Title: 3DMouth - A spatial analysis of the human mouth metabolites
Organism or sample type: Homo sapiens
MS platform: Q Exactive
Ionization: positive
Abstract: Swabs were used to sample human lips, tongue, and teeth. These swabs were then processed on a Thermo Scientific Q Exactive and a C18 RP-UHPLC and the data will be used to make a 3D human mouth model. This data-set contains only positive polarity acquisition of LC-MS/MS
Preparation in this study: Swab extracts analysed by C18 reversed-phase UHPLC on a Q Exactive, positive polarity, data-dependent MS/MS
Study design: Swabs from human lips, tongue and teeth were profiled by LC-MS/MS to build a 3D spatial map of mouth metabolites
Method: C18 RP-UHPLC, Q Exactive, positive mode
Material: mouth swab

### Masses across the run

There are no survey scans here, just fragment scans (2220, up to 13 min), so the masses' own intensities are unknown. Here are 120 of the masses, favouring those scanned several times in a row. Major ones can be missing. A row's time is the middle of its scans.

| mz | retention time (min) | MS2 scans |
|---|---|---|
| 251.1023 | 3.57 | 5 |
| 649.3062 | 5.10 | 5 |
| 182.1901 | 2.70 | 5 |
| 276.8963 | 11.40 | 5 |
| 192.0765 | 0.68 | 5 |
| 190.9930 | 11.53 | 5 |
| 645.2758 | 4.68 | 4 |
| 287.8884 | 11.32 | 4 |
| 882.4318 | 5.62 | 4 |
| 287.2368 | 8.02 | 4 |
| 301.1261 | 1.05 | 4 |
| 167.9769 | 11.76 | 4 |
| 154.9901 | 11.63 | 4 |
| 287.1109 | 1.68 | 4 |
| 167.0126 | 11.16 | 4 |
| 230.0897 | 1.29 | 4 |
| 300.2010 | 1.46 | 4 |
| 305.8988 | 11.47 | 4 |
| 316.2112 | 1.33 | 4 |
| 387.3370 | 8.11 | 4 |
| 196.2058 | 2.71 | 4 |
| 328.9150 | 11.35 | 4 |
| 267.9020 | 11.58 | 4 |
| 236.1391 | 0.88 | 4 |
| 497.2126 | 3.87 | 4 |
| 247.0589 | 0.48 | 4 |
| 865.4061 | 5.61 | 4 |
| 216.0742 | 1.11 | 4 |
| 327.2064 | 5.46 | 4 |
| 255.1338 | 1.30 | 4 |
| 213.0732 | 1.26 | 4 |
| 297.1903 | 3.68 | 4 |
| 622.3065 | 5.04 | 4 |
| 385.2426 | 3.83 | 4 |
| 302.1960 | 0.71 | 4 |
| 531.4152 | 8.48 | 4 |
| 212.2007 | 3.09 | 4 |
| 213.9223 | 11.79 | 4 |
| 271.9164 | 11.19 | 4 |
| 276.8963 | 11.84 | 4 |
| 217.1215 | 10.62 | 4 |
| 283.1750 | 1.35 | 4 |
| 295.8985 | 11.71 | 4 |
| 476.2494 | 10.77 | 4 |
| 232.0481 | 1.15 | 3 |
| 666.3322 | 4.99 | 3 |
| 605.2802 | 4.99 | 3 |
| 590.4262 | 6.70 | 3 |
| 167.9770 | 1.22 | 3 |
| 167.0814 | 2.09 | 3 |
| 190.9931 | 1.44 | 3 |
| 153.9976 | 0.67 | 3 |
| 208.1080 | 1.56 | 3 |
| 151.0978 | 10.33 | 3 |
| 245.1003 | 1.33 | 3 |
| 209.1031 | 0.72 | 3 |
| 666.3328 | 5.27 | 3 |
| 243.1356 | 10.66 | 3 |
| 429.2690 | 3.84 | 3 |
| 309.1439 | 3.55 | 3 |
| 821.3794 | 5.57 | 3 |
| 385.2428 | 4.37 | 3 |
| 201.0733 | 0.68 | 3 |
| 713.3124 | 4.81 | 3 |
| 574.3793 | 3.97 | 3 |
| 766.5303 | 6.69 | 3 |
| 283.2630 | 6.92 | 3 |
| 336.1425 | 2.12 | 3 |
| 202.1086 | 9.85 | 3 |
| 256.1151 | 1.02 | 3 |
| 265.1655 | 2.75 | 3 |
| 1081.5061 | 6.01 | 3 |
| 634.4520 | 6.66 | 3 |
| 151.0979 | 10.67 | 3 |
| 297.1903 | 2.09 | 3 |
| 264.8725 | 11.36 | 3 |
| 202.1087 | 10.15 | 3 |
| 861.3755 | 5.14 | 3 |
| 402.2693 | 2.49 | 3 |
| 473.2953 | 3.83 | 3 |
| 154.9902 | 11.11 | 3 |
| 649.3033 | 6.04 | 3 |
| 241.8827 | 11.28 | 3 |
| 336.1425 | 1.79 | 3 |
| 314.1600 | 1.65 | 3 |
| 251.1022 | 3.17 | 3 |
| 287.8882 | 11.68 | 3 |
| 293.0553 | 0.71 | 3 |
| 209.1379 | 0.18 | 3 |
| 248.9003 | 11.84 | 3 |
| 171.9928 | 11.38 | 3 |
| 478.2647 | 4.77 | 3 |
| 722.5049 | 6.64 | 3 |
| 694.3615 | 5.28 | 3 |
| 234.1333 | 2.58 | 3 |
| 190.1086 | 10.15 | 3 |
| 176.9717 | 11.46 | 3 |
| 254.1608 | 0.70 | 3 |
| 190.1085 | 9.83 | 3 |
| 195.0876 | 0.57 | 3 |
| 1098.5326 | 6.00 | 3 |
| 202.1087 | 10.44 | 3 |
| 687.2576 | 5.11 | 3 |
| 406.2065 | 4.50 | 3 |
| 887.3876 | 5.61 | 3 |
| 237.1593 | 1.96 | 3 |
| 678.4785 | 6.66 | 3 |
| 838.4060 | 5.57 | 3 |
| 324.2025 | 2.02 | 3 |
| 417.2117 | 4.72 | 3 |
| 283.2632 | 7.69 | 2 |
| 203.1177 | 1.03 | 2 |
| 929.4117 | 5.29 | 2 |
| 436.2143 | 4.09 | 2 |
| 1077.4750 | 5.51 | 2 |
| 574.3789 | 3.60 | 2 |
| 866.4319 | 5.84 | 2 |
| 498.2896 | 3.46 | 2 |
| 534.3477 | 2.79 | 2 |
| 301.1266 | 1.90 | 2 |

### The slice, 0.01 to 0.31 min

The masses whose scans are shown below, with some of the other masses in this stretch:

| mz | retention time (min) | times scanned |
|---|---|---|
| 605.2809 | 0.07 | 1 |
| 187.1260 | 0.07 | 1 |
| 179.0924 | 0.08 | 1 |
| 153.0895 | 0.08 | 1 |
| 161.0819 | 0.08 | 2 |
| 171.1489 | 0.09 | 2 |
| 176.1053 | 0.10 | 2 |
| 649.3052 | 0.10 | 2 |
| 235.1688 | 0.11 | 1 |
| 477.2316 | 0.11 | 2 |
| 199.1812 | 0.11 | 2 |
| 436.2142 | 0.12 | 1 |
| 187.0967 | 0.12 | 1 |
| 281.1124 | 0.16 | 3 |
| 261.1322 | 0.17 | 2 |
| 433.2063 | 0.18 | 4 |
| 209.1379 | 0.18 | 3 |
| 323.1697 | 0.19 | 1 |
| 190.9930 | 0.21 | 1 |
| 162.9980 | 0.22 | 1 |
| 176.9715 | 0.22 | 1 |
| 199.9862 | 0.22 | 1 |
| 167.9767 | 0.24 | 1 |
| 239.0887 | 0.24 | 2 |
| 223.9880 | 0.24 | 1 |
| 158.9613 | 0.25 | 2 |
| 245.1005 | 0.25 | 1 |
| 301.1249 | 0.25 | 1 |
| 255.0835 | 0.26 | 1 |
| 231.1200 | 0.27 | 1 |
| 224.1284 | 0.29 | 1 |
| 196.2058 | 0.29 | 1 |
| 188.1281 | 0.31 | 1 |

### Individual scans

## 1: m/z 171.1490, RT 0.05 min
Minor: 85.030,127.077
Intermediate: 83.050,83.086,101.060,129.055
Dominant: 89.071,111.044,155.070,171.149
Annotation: Tentative composition C9H19N2O+.
Ranked candidates for C9H18N2O [M+H]+:
2-amino-N-cyclohexylpropanamide, CC(N)C(=O)NC1CCCCC1: 8%
3-Cyclohexyl-1,1-dimethylurea, CN(C)C(=O)NC1CCCCC1: 6%
other: 86%
Fragment ions:
m/z 171.149 C9H19N2O+ (precursor)
m/z 89.071 C3H9N2O+
m/z 83.086 C6H11+
m/z 83.050 C5H7O+

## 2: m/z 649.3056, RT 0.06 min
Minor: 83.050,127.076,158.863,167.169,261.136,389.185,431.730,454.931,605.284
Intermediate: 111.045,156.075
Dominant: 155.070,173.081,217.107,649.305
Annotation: Tentative composition C30H49O15+.
Ranked candidates for C30H48O15 [M+H]+:
O=C1CCCCC(=O)OCCOCCOC(=O)CCCCC(=O)OCCOCCOC(=O)CCCCC(=O)OCCOCCO1 (in silico): 22%
other: 78%
Fragment ions:
m/z 649.305 C30H49O15+ (precursor)
m/z 217.107 C10H17O5+
m/z 173.081 C8H13O4+
m/z 111.045 C6H7O2+

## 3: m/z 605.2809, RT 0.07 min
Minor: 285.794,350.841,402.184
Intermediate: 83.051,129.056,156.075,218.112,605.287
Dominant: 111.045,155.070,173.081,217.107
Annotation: Likely formula C28H44O14 ([M+H]+, ion C28H45O14+).
Fragment ions:
m/z 605.287 C28H45O14+ (precursor)
m/z 217.107 C10H17O5+
m/z 173.081 C8H13O4+
m/z 129.056 C6H9O3+
m/z 111.045 C6H7O2+
m/z 83.051 C5H7O+

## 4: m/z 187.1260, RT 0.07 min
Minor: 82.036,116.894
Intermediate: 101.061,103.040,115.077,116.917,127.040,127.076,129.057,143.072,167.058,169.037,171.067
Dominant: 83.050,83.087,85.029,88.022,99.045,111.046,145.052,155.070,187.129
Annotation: Reads as inorganic or metal-containing ion. A better scan would help confirm this.

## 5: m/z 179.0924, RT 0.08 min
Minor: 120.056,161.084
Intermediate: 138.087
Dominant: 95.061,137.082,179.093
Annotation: Likely formula C8H10N4O ([M+H]+, ion C8H11N4O+).
Fragment ions:
m/z 179.093 C8H11N4O+ (precursor)
m/z 137.082 C6H9N4+
m/z 95.061 C5H7N2+

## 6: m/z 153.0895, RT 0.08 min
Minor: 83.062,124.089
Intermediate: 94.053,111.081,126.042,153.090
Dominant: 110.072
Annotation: Likely formula C9H12O2 ([M+H]+, ion C9H13O2+).

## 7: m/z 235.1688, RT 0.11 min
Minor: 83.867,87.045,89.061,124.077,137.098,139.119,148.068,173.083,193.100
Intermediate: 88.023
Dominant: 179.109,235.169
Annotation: Composition C15H23O2+; not identified further. A better scan would help confirm this.

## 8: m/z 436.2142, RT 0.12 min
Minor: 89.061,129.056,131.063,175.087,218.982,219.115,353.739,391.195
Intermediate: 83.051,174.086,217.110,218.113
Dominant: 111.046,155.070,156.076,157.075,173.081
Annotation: Probably not a sample metabolite as such: magnesium adduct ion, MgC16H34N3O9+.

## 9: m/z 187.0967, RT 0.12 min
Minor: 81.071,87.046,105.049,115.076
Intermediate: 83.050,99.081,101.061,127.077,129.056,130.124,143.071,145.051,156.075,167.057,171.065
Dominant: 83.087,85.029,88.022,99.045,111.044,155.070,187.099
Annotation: By mass alone: 129.056 C6H9O3+, 127.077 C7H11O2+, 101.061 C5H9O2+, 99.081 C6H11O+, 99.045 C5H7O2+, 85.029 C4H5O2+, 83.087 C6H11+, 83.050 C5H7O+.

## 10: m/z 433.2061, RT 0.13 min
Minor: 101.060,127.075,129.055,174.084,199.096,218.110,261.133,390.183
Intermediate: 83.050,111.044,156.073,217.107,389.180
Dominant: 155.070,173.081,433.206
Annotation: [M+H]+ of C20H32O10; best candidate, uncertain: 1,4,7,14,17,20-hexaoxacyclohexacosane-8,13,21,26-tetrone, O=C1CCCCC(=O)OCCOCCOC(=O)CCCCC(=O)OCCOCCO1. Class: Carboxylic acids and derivatives.
Ranked candidates for C20H32O10 [M+H]+:
1,4,7,14,17,20-hexaoxacyclohexacosane-8,13,21,26-tetrone, O=C1CCCCC(=O)OCCOCCOC(=O)CCCCC(=O)OCCOCCO1: 67%
other: 33%
Fragment ions:
m/z 433.206 C20H33O10+ (precursor)
m/z 389.180 C18H29O9+
m/z 217.107 C10H17O5+
m/z 173.081 C8H13O4+
m/z 127.075 C7H11O2+
m/z 111.044 C6H7O2+
m/z 83.050 C5H7O+

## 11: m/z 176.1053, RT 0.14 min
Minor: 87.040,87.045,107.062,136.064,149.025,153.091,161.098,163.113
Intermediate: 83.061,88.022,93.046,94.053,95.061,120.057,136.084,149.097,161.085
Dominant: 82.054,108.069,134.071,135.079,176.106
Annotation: By mass alone: 134.071 C7H8N3+, 83.061 C4H7N2+.

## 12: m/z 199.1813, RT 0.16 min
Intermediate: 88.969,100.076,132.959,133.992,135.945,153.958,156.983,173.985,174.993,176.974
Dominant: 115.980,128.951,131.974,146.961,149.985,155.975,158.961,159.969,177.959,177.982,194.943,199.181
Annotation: Reads as inorganic or metal-containing ion.

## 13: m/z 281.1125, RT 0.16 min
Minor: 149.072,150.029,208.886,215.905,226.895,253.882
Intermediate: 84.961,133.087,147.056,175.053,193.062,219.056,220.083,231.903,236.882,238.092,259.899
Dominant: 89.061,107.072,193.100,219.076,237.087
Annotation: By mass alone: 107.072 C4H11O3+, 89.061 C4H9O2+. Formula candidates: C13H17N2O5+ 0.23.

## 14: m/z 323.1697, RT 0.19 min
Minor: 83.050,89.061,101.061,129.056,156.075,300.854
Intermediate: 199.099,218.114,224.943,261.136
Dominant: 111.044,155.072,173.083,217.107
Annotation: Composition C14H27O8+; not identified further.

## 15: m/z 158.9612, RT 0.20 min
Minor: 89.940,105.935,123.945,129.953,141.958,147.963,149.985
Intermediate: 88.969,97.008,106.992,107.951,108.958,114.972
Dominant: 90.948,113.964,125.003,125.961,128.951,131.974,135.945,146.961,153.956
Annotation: Reads as inorganic or metal-containing ion.

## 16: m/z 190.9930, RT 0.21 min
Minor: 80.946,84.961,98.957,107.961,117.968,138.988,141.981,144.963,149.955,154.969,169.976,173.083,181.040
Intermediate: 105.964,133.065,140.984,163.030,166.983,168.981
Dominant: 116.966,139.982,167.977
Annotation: Reads as inorganic or metal-containing ion.

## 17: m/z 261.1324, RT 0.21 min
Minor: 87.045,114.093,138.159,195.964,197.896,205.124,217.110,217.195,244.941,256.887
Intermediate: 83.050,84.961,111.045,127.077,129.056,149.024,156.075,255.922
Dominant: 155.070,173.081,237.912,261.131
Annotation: Probably not a sample metabolite as such: magnesium adduct ion, MgC12H19N3O2+.

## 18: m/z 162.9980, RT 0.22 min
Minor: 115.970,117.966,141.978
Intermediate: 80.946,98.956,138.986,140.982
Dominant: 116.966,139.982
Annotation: Reads as inorganic or metal-containing ion.

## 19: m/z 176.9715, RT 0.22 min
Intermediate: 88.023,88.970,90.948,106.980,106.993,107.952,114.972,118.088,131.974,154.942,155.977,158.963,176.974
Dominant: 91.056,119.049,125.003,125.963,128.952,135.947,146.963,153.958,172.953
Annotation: Reads as inorganic or metal-containing ion.

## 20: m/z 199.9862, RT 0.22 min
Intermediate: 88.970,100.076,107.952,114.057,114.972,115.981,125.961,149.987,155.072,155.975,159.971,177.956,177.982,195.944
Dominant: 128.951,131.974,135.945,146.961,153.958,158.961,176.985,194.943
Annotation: Reads as inorganic or metal-containing ion.

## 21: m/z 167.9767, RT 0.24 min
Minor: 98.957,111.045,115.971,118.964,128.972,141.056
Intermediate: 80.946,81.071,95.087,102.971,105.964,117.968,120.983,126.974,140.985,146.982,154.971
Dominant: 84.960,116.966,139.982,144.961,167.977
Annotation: Reads as inorganic or metal-containing ion.

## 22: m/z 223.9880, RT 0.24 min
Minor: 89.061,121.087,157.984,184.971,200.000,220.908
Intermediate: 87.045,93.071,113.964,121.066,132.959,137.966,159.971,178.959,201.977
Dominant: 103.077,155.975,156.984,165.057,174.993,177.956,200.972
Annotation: Reads as inorganic or metal-containing ion.

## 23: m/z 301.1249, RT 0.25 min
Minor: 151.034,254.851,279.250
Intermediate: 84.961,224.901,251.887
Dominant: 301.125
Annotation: Tentative composition C12H22NaO7+. A better scan would help confirm this.

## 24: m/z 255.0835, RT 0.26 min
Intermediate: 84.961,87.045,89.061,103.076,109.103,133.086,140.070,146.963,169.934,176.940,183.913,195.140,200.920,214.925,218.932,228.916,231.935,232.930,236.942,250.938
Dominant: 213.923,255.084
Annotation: Tentative composition C10H16NaO6+. This ion alone may not settle the call. Much of the strong signal is not assigned to this ion.

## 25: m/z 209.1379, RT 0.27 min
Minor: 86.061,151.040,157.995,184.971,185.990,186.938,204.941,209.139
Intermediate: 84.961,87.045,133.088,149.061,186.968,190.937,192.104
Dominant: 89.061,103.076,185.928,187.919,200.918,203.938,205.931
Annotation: Composition C9H21O5+; not identified further. Much of the strong signal is not assigned to this ion.

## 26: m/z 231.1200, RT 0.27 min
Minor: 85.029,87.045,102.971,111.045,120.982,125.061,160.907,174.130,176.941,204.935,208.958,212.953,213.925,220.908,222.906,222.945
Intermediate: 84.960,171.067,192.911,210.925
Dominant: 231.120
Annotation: Tentative composition C9H20NaO5+. A better scan would help confirm this.

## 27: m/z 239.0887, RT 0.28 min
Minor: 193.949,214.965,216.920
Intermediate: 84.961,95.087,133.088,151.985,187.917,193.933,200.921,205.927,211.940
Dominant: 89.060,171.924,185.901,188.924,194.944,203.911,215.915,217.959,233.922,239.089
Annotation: Tentative composition C10H16NaO5+. This ion alone may not settle the call. Much of the strong signal is not assigned to this ion.

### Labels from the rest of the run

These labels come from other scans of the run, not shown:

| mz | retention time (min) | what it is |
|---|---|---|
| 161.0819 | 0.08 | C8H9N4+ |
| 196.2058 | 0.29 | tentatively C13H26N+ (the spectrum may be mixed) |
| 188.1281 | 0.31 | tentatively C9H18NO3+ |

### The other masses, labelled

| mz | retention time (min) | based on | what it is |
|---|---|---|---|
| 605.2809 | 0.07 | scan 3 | probably C28H44O14 [M+H]+ |
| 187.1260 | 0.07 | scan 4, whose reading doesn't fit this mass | unassigned |
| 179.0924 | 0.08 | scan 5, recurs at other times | probably C8H10N4O [M+H]+ (perhaps background, or a peak's tail) |
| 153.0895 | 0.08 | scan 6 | probably C9H12O2 [M+H]+ |
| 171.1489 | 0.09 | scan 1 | tentatively C9H19N2O+ |
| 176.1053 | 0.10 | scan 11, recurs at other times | unassigned (perhaps background, or a peak's tail) |
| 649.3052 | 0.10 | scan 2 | tentatively C30H49O15+ |
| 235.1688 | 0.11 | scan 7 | probably C15H23O2+ |
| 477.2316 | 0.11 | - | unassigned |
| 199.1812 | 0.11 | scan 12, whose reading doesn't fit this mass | unassigned |
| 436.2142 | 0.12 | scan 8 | probably a magnesium adduct ion |
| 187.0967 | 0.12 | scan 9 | unassigned |
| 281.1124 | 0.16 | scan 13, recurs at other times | unassigned (perhaps background, or a peak's tail) |
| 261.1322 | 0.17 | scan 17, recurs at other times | probably a magnesium adduct ion (perhaps background, or a peak's tail) |
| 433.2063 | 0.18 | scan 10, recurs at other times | tentatively 1,4,7,14,17,20-hexaoxacyclohexacosane-8,13,21,26-tetrone, C20H32O10 [M+H]+, usually a lab contaminant (perhaps background, or a peak's tail) |
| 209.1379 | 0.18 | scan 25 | probably C9H21O5+ (the spectrum may be mixed) |
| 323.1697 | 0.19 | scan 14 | probably C14H27O8+ |
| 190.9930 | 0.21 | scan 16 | probably an inorganic or metal-containing ion |
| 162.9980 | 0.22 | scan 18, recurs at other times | probably an inorganic or metal-containing ion (perhaps background, or a peak's tail) |
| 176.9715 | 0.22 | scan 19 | probably an inorganic or metal-containing ion |
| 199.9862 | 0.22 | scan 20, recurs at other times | probably an inorganic or metal-containing ion (perhaps background, or a peak's tail) |
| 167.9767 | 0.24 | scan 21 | probably an inorganic or metal-containing ion |
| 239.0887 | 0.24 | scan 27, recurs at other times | tentatively C10H16NaO5+ (the spectrum may be mixed) (perhaps background, or a peak's tail) |
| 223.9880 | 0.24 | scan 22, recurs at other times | probably an inorganic or metal-containing ion (perhaps background, or a peak's tail) |
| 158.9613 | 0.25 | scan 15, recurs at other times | probably an inorganic or metal-containing ion (perhaps background, or a peak's tail) |
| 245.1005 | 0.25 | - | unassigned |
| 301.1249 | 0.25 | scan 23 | tentatively C12H22NaO7+ |
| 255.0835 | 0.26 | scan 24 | tentatively C10H16NaO6+ (the spectrum may be mixed) |
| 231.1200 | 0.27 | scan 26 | tentatively C9H20NaO5+ |
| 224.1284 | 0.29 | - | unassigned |